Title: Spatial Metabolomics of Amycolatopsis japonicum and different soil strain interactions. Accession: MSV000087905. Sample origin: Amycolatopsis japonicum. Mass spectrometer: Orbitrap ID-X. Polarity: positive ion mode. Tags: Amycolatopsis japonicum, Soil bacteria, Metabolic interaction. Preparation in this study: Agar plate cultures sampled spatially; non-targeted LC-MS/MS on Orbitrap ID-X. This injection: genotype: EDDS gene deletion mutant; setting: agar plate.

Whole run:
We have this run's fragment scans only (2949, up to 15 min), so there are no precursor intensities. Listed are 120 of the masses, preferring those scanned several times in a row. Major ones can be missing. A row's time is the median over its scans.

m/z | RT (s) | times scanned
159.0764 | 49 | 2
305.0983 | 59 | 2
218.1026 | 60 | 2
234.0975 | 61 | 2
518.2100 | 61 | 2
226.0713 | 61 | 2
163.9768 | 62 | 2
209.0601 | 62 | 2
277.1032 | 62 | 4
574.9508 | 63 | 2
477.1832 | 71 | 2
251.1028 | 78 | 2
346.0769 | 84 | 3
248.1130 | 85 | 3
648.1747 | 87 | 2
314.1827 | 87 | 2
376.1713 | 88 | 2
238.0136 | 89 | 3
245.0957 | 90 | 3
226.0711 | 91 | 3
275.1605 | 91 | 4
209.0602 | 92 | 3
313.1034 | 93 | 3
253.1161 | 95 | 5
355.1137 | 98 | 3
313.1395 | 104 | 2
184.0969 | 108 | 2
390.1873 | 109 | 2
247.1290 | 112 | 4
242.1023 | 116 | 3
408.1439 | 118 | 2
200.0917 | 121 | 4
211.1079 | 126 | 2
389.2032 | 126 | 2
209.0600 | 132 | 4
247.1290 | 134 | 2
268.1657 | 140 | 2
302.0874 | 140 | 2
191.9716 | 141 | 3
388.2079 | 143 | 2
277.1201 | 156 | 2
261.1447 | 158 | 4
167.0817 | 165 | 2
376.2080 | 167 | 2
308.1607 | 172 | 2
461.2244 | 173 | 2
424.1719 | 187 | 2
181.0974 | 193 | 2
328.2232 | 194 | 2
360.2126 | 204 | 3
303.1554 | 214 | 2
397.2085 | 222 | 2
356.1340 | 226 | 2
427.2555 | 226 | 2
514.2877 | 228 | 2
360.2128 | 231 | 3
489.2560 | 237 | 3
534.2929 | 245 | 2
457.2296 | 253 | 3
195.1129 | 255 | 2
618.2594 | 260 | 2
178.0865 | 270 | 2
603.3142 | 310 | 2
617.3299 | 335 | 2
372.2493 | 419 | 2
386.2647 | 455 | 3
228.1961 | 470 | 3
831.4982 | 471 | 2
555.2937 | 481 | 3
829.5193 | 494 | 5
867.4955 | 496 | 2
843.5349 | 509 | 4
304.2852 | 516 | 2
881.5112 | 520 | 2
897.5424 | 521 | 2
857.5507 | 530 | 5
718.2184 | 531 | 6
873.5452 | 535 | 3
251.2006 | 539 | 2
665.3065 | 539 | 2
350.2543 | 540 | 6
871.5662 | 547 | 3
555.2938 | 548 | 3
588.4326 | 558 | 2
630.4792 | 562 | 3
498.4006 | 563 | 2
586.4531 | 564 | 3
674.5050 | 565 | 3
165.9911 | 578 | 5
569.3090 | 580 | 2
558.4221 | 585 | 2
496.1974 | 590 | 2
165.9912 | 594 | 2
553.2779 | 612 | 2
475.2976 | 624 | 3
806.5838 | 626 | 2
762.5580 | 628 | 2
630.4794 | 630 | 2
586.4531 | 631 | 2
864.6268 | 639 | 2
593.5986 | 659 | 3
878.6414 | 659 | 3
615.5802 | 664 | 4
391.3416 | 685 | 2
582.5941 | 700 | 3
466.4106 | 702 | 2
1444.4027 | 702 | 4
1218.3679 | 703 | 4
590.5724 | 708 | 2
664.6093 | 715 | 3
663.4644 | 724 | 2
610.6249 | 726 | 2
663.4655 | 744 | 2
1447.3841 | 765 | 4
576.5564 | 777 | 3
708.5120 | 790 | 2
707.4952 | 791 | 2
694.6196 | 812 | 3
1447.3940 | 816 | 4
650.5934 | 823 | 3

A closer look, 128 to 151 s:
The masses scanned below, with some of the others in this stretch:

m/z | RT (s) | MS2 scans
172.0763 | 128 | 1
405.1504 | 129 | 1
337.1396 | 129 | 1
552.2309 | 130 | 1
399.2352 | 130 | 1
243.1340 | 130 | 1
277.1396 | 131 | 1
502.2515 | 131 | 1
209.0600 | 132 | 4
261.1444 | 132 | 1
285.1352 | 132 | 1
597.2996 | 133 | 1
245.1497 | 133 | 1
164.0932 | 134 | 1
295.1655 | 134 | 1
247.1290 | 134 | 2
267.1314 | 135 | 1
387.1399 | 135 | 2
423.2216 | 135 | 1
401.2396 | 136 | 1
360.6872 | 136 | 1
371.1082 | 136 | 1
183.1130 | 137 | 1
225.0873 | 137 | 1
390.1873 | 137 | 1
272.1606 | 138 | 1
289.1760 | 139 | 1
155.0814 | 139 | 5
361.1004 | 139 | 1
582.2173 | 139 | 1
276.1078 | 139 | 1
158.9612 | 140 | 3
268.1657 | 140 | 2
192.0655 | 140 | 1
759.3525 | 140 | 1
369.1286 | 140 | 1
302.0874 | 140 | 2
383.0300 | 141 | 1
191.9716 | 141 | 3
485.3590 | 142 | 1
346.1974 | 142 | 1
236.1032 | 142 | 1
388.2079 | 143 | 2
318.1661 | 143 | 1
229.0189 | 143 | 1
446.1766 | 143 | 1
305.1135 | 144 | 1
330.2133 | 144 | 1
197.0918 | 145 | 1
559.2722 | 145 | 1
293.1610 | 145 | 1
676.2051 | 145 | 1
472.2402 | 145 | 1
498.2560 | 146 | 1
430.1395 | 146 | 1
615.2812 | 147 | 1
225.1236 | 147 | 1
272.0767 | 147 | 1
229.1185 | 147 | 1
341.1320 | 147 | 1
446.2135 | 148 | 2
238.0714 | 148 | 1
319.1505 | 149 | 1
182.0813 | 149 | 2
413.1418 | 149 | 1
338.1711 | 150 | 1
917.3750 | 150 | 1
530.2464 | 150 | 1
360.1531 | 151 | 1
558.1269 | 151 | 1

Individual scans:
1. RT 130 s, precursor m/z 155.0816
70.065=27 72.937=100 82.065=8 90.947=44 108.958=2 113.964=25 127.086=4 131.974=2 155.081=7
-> Tentative composition C7H11N2O2+. Some main peaks are unassigned, so the spectrum may be mixed.

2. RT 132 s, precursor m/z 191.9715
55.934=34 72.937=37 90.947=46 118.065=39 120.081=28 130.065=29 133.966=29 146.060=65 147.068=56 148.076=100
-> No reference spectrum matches. No formula scored well.

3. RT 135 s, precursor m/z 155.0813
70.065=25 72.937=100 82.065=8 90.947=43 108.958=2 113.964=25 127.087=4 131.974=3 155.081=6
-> Tentative composition C7H11N2O2+. Some main peaks are unassigned, so the spectrum may be mixed.

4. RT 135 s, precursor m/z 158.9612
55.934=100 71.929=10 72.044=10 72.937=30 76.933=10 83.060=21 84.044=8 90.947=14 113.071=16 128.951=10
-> Reads as inorganic or metal-containing ion. Confidence 0.80.

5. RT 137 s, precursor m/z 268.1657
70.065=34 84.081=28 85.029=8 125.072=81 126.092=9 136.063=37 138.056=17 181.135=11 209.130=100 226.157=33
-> Likely formula C13H21N3O3 ([M+H]+, ion C13H22N3O3+). Confidence 0.88. Class: Carboxylic acids and derivatives. A better scan would help confirm this.
Possible structures for C13H21N3O3 [M+H]+ (probability):
- CC(=O)NCCCCC1NC(=O)C2CCCN2C1=O (in silico), p=0.18
- something else, p=0.82
Fragment ions:
- 70.065: C4H8N+ (loss of C9H14N2O3)
- 84.081: C5H10N+ (loss of C8H12N2O3)
- 85.029: C4H5O2+ (loss of C9H17N3O)
- 125.072: C6H9N2O+ (loss of C7H13NO2)
- 136.063: C7H8N2O+•
- 138.056: C7H8NO2+ (loss of C6H14N2O)

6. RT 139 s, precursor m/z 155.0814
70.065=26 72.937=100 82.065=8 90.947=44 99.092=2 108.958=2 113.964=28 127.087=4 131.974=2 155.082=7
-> Tentative composition C7H11N2O2+. Some main peaks are unassigned, so the spectrum may be mixed.

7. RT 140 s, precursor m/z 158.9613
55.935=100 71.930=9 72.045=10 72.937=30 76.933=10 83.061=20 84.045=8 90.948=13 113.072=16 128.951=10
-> Reads as inorganic or metal-containing ion. Confidence 0.80.

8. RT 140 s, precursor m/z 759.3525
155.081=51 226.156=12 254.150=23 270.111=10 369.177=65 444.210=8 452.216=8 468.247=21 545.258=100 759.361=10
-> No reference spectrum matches. No formula scored well. By mass alone: 155.081 C7H11N2O2+.

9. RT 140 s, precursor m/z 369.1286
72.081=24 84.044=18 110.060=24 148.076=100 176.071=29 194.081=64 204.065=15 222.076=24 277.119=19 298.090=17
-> Tentative composition C16H21N2O8+. Confidence 0.51.
Fragment ions:
- 72.081: C4H10N+
- 84.044: C4H6NO+
- 110.060: C6H8NO+
- 148.076: C9H10NO+
- 176.071: C10H10NO2+ (loss of C6H11NO6)
- 194.081: C10H12NO3+ (loss of C6H9NO5)
- 204.065: C11H10NO3+ (loss of C5H11NO5)
- 222.076: C11H12NO4+ (loss of C5H9NO4)

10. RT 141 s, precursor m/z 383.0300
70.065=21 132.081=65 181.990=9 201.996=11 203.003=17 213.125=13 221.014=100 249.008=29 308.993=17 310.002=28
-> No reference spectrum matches. Candidate ion formulas, none certain: C13H11N4O8S+, score 0.10. By mass alone: 132.081 C9H10N+, 70.065 C4H8N+. Often a marker: 70.065 (proline immonium); isomers are possible.

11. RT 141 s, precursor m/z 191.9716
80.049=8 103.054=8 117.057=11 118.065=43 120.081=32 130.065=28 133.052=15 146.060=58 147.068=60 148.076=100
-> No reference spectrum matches. No formula scored well.

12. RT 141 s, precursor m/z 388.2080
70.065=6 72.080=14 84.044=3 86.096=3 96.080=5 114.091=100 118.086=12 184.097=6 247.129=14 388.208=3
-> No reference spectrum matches. Candidate ion formulas, none certain: C17H30N3O7+, score 0.84. If right, neutral C17H29N3O7, [M+H]+. Under C17H30N3O7+: peaks explained: 247.129 C10H19N2O5+, 184.097 C9H14NO3+, 118.086 C5H12NO2+, 114.091 C6H12NO+, 96.080 C6H10N+, 72.080 C4H10N+, 70.065 C4H8N+.

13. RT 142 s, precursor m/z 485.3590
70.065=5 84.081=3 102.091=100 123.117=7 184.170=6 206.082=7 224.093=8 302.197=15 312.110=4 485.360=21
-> Likely CC1(C)CC(OC(=O)CCC(=O)OC2CC(C)(C)N(CCO)C(C)(C)C2)CC(C)(C)N1CCO (C26H48N2O6, [M+H]+). Confidence 0.71. Class: Piperidines.
Possible structures for C26H48N2O6 [M+H]+ (probability):
- CC1(C)CC(OC(=O)CCC(=O)OC2CC(C)(C)N(CCO)C(C)(C)C2)CC(C)(C)N1CCO, p=0.71
- CCON1C(C)(C)CC(OC(=O)CCC(=O)OC2CC(C)(C)N(OCC)C(C)(C)C2)CC1(C)C, p=0.04
- something else, p=0.25
Fragment ions:
- 70.065: C4H8N+
- 102.091: C5H12NO+
- 123.117: C9H15+
- 184.170: C11H22NO+ from *C1CC(C)(C)N(CCO)C(C)(C)C1
- 206.082: C11H12NO3+
- 485.360: C26H49N2O6+ precursor

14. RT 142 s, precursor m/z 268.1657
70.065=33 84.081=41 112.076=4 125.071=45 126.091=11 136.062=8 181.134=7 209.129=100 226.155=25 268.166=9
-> Likely formula C13H21N3O3 ([M+H]+, ion C13H22N3O3+). Confidence 0.90. Class: Carboxylic acids and derivatives.
Possible structures for C13H21N3O3 [M+H]+ (probability):
- CC(=O)NCCCCC1NC(=O)C2CCCN2C1=O (in silico), p=0.21
- something else, p=0.79
Fragment ions:
- 70.065: C4H8N+ (loss of C9H14N2O3)
- 84.081: C5H10N+ (loss of C8H12N2O3)
- 125.071: C6H9N2O+ (loss of C7H13NO2)
- 126.091: C7H12NO+ (loss of C6H10N2O2)
- 181.134: C10H17N2O+ (loss of C3H5NO2)
- 209.129: C11H17N2O2+ (loss of C2H5NO)
- 226.155: C11H20N3O2+ (loss of C2H2O)
- 268.166: C13H22N3O3+ precursor

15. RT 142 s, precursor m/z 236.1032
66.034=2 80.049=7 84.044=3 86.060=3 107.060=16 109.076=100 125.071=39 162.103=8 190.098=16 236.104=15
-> Likely formula C11H13N3O3 ([M+H]+, ion C11H14N3O3+). Confidence 0.76.
Possible structures for C11H13N3O3 [M+H]+ (probability):
- Cc1cnc(CN2C(=O)CCC2C(=O)O)cn1 (in silico), p=0.14
- Cc1nccnc1CN1C(=O)CCC1C(=O)O (in silico), p=0.03
- something else, p=0.83
Fragment ions:
- 80.049: C5H6N+ (loss of C6H8N2O3)
- 107.060: C6H7N2+ (loss of C5H7NO3)
- 109.076: C6H9N2+ (loss of C5H5NO3)
- 125.071: C6H9N2O+ (loss of C5H5NO2)
- 162.103: C9H12N3+ (loss of C2H2O3)
- 190.098: C10H12N3O+ (loss of CH2O2)
- 236.104: C11H14N3O3+ precursor

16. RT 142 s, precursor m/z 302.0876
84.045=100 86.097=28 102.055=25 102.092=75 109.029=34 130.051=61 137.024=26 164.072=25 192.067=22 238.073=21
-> Likely formula C12H15NO8 ([M+H]+, ion C12H16NO8+). Confidence 0.88. Class: Carboxylic acids and derivatives.
Fragment ions:
- 84.045: C4H6NO+
- 86.097: C5H12N+
- 102.055: C4H8NO2+
- 102.092: C5H12NO+ (loss of C7H4O7)
- 109.029: C6H5O2+ (loss of C6H11NO6)
- 130.051: C5H8NO3+ (loss of C7H8O5)
- 137.024: C7H5O3+ (loss of C5H11NO5)

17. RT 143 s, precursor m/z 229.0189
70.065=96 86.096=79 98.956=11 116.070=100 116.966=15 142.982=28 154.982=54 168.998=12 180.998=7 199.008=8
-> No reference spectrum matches. No formula scored well. Neutral losses: C2H4O2 to 168.998.

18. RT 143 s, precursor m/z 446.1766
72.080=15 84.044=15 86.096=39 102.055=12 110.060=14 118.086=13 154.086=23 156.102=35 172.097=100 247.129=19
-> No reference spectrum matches. Candidate ion formulas, none certain: C18H28N3O10+, score 0.20. By mass alone: 172.097 C8H14NO3+, 156.102 C8H14NO2+, 154.086 C8H12NO2+, 118.086 C5H12NO2+, 110.060 C6H8NO+, 102.055 C4H8NO2+, 86.096 C5H12N+, 84.044 C4H6NO+, 72.080 C4H10N+. Often a marker: 86.096 (leucine or isoleucine immonium), 84.044 (glutamate or glutamine fragment); isomers are possible.

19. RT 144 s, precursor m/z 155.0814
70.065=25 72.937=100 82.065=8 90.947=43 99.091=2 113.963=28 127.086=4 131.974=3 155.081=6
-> Tentative composition C7H11N2O2+. Some main peaks are unassigned, so the spectrum may be mixed.

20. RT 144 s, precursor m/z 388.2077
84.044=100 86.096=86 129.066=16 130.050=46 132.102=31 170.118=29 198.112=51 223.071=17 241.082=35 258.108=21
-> Tentative composition C17H30N3O7+. Confidence 0.61.
Fragment ions:
- 84.044: C4H6NO+
- 86.096: C5H12N+
- 129.066: C5H9N2O2+
- 130.050: C5H8NO3+
- 132.102: C6H14NO2+
- 170.118: C9H16NO2+
- 198.112: C10H16NO3+ (loss of C7H14N2O4)
- 241.082: C10H13N2O5+ (loss of C7H17NO2)
- 258.108: C10H16N3O5+ (loss of C7H14O2)

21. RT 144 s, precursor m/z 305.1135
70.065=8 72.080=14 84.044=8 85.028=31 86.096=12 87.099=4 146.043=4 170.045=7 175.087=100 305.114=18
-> Tentative composition C15H17N2O5+. This ion alone may not settle the call. Confidence 0.83.
Fragment ions:
- 70.065: C4H8N+
- 72.080: C4H10N+
- 84.044: C4H6NO+
- 85.028: C4H5O2+
- 86.096: C5H12N+
- 170.045: C7H8NO4+ (loss of C8H9NO)
- 175.087: C10H11N2O+ (loss of C5H6O4)
- 305.114: C15H17N2O5+ precursor

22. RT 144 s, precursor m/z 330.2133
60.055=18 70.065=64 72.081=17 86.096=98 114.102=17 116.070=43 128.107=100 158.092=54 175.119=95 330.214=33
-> Likely formula C14H27N5O4 ([M+H]+, ion C14H28N5O4+). Confidence 0.99.
Fragment ions:
- 70.065: C4H8N+
- 72.081: C4H10N+
- 86.096: C5H12N+
- 114.102: C5H12N3+
- 116.070: C5H10NO2+
- 128.107: C7H14NO+
- 158.092: C6H12N3O2+ (loss of C8H16N2O2)
- 175.119: C6H15N4O2+ (loss of C8H13NO2)
- 330.214: C14H28N5O4+ precursor

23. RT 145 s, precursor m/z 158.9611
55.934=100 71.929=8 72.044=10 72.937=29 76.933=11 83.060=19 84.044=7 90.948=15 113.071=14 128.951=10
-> Reads as inorganic or metal-containing ion. Confidence 0.80.

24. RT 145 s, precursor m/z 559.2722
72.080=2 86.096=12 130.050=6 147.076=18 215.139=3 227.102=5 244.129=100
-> The ion is C23H39N6O10+. Confidence 0.99. Class: Polypeptides.
Fragment ions:
- 86.096: C5H12N+
- 130.050: C5H8NO3+
- 147.076: C5H11N2O3+
- 227.102: C10H15N2O4+
- 244.129: C10H18N3O4+

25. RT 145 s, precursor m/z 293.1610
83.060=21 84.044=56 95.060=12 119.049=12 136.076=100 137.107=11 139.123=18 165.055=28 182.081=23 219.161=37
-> Tentative composition C14H21N4O3+. This ion alone may not settle the call. Confidence 0.89.
Fragment ions:
- 83.060: C4H7N2+
- 84.044: C4H6NO+
- 95.060: C5H7N2+ (loss of C9H14N2O3)
- 119.049: C8H7O+ (loss of C6H14N4O2)
- 136.076: C8H10NO+ (loss of C6H11N3O2)
- 137.107: C8H13N2+ (loss of C6H8N2O3)
- 139.123: C8H15N2+ (loss of C6H6N2O3)
- 165.055: C9H9O3+ (loss of C5H12N4)
- 182.081: C9H12NO3+ (loss of C5H9N3)
- 219.161: C12H19N4+ (loss of C2H2O3)

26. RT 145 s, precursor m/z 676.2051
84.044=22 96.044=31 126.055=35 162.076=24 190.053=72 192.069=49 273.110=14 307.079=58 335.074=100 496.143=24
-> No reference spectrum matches. No formula scored well. By mass alone: 162.076 C6H12NO4+, 126.055 C6H8NO2+, 96.044 C5H6NO+, 84.044 C4H6NO+. Often a marker: 84.044 (glutamate or glutamine fragment); isomers are possible.

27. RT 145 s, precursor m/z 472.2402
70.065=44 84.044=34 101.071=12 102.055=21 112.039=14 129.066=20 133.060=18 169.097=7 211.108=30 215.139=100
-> Likely formula C20H33N5O8 ([M+H]+, ion C20H34N5O8+). Confidence 0.97. Class: Carboxylic acids and derivatives.
Fragment ions:
- 70.065: C4H8N+
- 84.044: C4H6NO+
- 101.071: C4H9N2O+
- 102.055: C4H8NO2+
- 112.039: C5H6NO2+
- 129.066: C5H9N2O2+
- 133.060: C4H9N2O3+
- 169.097: C8H13N2O2+
- 211.108: C10H15N2O3+
- 215.139: C10H19N2O3+

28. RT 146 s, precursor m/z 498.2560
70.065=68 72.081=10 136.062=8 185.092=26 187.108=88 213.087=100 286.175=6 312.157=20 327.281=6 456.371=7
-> Tentative composition C22H36N5O8+. This ion alone may not settle the call. Confidence 0.56.
Fragment ions:
- 70.065: C4H8N+
- 72.081: C4H10N+
- 136.062: C5H6N5+
- 185.092: C8H13N2O3+
- 187.108: C8H15N2O3+
- 213.087: C9H13N2O4+
- 286.175: C13H24N3O4+
- 312.157: C16H24O6+•

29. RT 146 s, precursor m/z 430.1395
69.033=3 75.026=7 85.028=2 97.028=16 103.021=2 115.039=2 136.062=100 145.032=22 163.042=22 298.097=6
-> Likely formula C16H23N5O7S ([M+H]+, ion C16H24N5O7S+). Confidence 0.89. Class: 5'-deoxyribonucleosides.
Possible structures for C16H23N5O7S [M+H]+ (probability):
- CSCC1OC(n2cnc3c(NC4OC(CO)C(O)C4O)ncnc32)C(O)C1O (in silico), p=0.20
- something else, p=0.80
Fragment ions:
- 75.026: C3H7S+
- 97.028: C5H5O2+
- 136.062: C5H6N5+
- 145.032: C6H9O2S+
- 163.042: C6H11O3S+
- 298.097: C11H16N5O3S+ (loss of C5H8O4)

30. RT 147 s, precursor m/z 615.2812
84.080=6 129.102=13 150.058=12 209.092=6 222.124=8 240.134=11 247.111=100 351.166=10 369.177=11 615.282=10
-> Likely formula C26H42N6O9S ([M+H]+, ion C26H43N6O9S+). Confidence 0.96. Class: Polypeptides.
Possible structures for C26H42N6O9S [M+H]+ (probability):
- CSCCC(NC(=O)C1CCCN1C(=O)C(CCC(=O)O)NC(=O)C(CCCCN)NC(=O)C1CCC(=O)N1)C(=O)O (in silico), p=0.23
- something else, p=0.77
Fragment ions:
- 84.080: C5H10N+
- 129.102: C6H13N2O+
- 150.058: C5H12NO2S+
- 209.092: C10H13N2O3+
- 222.124: C11H16N3O2+
- 240.134: C11H18N3O3+
- 351.166: C16H23N4O5+
- 369.177: C16H25N4O6+
- 615.282: C26H43N6O9S+ precursor

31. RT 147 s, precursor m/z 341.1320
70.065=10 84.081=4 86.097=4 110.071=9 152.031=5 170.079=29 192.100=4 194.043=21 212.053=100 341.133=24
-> Likely formula C13H22N2O7 ([M+Na]+, ion C13H22N2NaO7+). Confidence 0.97. Class: Carboxylic acids and derivatives.
Fragment ions:
- 70.065: C4H8N+
- 84.081: C5H10N+
- 86.097: C5H12N+
- 152.031: C5H7NNaO3+ (loss of C8H15NO4)
- 170.079: C6H13NNaO3+ (loss of C7H9NO4)
- 194.043: C7H9NNaO4+ (loss of C6H13NO3)
- 212.053: C7H11NNaO5+ (loss of C6H11NO2)
- 341.133: C13H22N2NaO7+ precursor

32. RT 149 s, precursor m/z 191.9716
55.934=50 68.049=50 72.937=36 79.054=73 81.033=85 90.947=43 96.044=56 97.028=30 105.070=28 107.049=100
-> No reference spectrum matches. No formula scored well.

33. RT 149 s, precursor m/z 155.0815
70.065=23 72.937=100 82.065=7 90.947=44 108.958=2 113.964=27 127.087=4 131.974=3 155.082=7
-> Tentative composition C7H11N2O2+. Some main peaks are unassigned, so the spectrum may be mixed.

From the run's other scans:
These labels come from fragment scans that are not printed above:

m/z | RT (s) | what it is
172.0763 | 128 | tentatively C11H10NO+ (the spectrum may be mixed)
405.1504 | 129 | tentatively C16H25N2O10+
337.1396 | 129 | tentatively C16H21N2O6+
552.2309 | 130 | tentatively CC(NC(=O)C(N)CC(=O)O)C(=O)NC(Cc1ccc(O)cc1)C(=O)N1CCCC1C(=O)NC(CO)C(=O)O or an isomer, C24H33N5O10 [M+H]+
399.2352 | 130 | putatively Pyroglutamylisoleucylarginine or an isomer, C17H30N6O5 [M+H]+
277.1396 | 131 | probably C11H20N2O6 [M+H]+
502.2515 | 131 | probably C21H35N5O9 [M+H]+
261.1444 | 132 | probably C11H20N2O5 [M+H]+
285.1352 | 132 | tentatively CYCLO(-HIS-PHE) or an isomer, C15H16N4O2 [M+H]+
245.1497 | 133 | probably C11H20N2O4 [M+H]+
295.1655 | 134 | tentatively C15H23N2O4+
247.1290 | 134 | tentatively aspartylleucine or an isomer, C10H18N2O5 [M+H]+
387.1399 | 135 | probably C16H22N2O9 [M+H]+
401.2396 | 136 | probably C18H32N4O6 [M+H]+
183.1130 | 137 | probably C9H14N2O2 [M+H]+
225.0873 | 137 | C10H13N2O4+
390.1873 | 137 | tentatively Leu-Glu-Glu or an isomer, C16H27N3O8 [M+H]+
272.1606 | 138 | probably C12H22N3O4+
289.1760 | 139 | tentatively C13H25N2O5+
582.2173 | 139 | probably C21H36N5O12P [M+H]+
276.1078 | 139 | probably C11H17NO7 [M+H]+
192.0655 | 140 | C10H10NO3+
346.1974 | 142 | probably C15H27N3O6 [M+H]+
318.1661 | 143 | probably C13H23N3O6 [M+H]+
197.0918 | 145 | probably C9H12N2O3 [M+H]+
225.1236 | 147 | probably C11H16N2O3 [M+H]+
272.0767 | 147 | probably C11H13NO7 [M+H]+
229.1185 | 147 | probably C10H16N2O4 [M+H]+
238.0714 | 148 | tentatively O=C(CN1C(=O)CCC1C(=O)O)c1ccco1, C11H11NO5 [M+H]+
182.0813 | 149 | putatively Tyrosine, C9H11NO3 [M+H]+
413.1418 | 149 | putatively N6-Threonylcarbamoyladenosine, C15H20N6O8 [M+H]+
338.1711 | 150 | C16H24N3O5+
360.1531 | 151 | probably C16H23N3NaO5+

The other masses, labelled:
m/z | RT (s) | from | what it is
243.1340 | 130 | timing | probably [M+H-H2O]+ of the molecule that gives 261.1444 (C11H20N2O5)
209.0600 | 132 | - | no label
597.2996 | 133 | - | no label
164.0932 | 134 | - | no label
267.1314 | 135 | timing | probably [M+Na]+ of the molecule that gives 245.1497 (C11H20N2O4)
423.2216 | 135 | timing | probably [M+Na]+ of the molecule that gives 401.2396 (C18H32N4O6)
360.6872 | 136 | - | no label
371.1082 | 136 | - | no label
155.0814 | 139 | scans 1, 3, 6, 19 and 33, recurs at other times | tentatively C7H11N2O2+ (the spectrum may be mixed) (perhaps background, or a peak's tail)
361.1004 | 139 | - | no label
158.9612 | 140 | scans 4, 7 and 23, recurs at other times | probably an inorganic or metal-containing ion (perhaps background, or a peak's tail)
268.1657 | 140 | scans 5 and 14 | probably C13H21N3O3 [M+H]+
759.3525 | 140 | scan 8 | no label
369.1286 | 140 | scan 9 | tentatively C16H21N2O8+
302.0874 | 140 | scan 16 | probably C12H15NO8 [M+H]+
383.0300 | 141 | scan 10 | no label
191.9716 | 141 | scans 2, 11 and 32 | no label
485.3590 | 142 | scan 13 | likely CC1(C)CC(OC(=O)CCC(=O)OC2CC(C)(C)N(CCO)C(C)(C)C2)CC(C)(C)N1CCO, C26H48N2O6 [M+H]+, usually a lab contaminant
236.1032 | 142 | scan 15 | probably C11H13N3O3 [M+H]+
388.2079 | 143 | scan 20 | tentatively C17H30N3O7+
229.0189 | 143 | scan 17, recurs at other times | no label (perhaps background, or a peak's tail)
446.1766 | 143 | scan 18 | no label
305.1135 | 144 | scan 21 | tentatively C15H17N2O5+
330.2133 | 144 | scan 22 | probably C14H27N5O4 [M+H]+
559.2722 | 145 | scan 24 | C23H39N6O10+
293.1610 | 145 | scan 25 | tentatively C14H21N4O3+
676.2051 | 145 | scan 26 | no label
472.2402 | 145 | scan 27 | probably C20H33N5O8 [M+H]+
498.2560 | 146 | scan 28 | tentatively C22H36N5O8+
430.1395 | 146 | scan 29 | probably C16H23N5O7S [M+H]+
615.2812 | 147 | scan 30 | probably C26H42N6O9S [M+H]+
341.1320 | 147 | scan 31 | probably C13H22N2O7 [M+Na]+
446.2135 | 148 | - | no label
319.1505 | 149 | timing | probably [M+H]+ of the molecule that gives 341.1320 (C13H22N2O7)
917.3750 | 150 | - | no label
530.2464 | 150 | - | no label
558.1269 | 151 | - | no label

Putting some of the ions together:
- At 132 s, 2 masses probably come from one molecule, C11H20N2O5: 261.1444 [M+H]+ and 243.1340 [M+H-H2O]+.
- At 133 s, 2 masses probably come from one molecule, C11H20N2O4: 245.1497 [M+H]+ and 267.1314 [M+Na]+.
- At 136 s, 2 masses probably come from one molecule, C18H32N4O6: 401.2396 [M+H]+ and 423.2216 [M+Na]+.
- At 147 s, 2 masses probably come from one molecule, C13H22N2O7: 341.1320 [M+Na]+ and 319.1505 [M+H]+.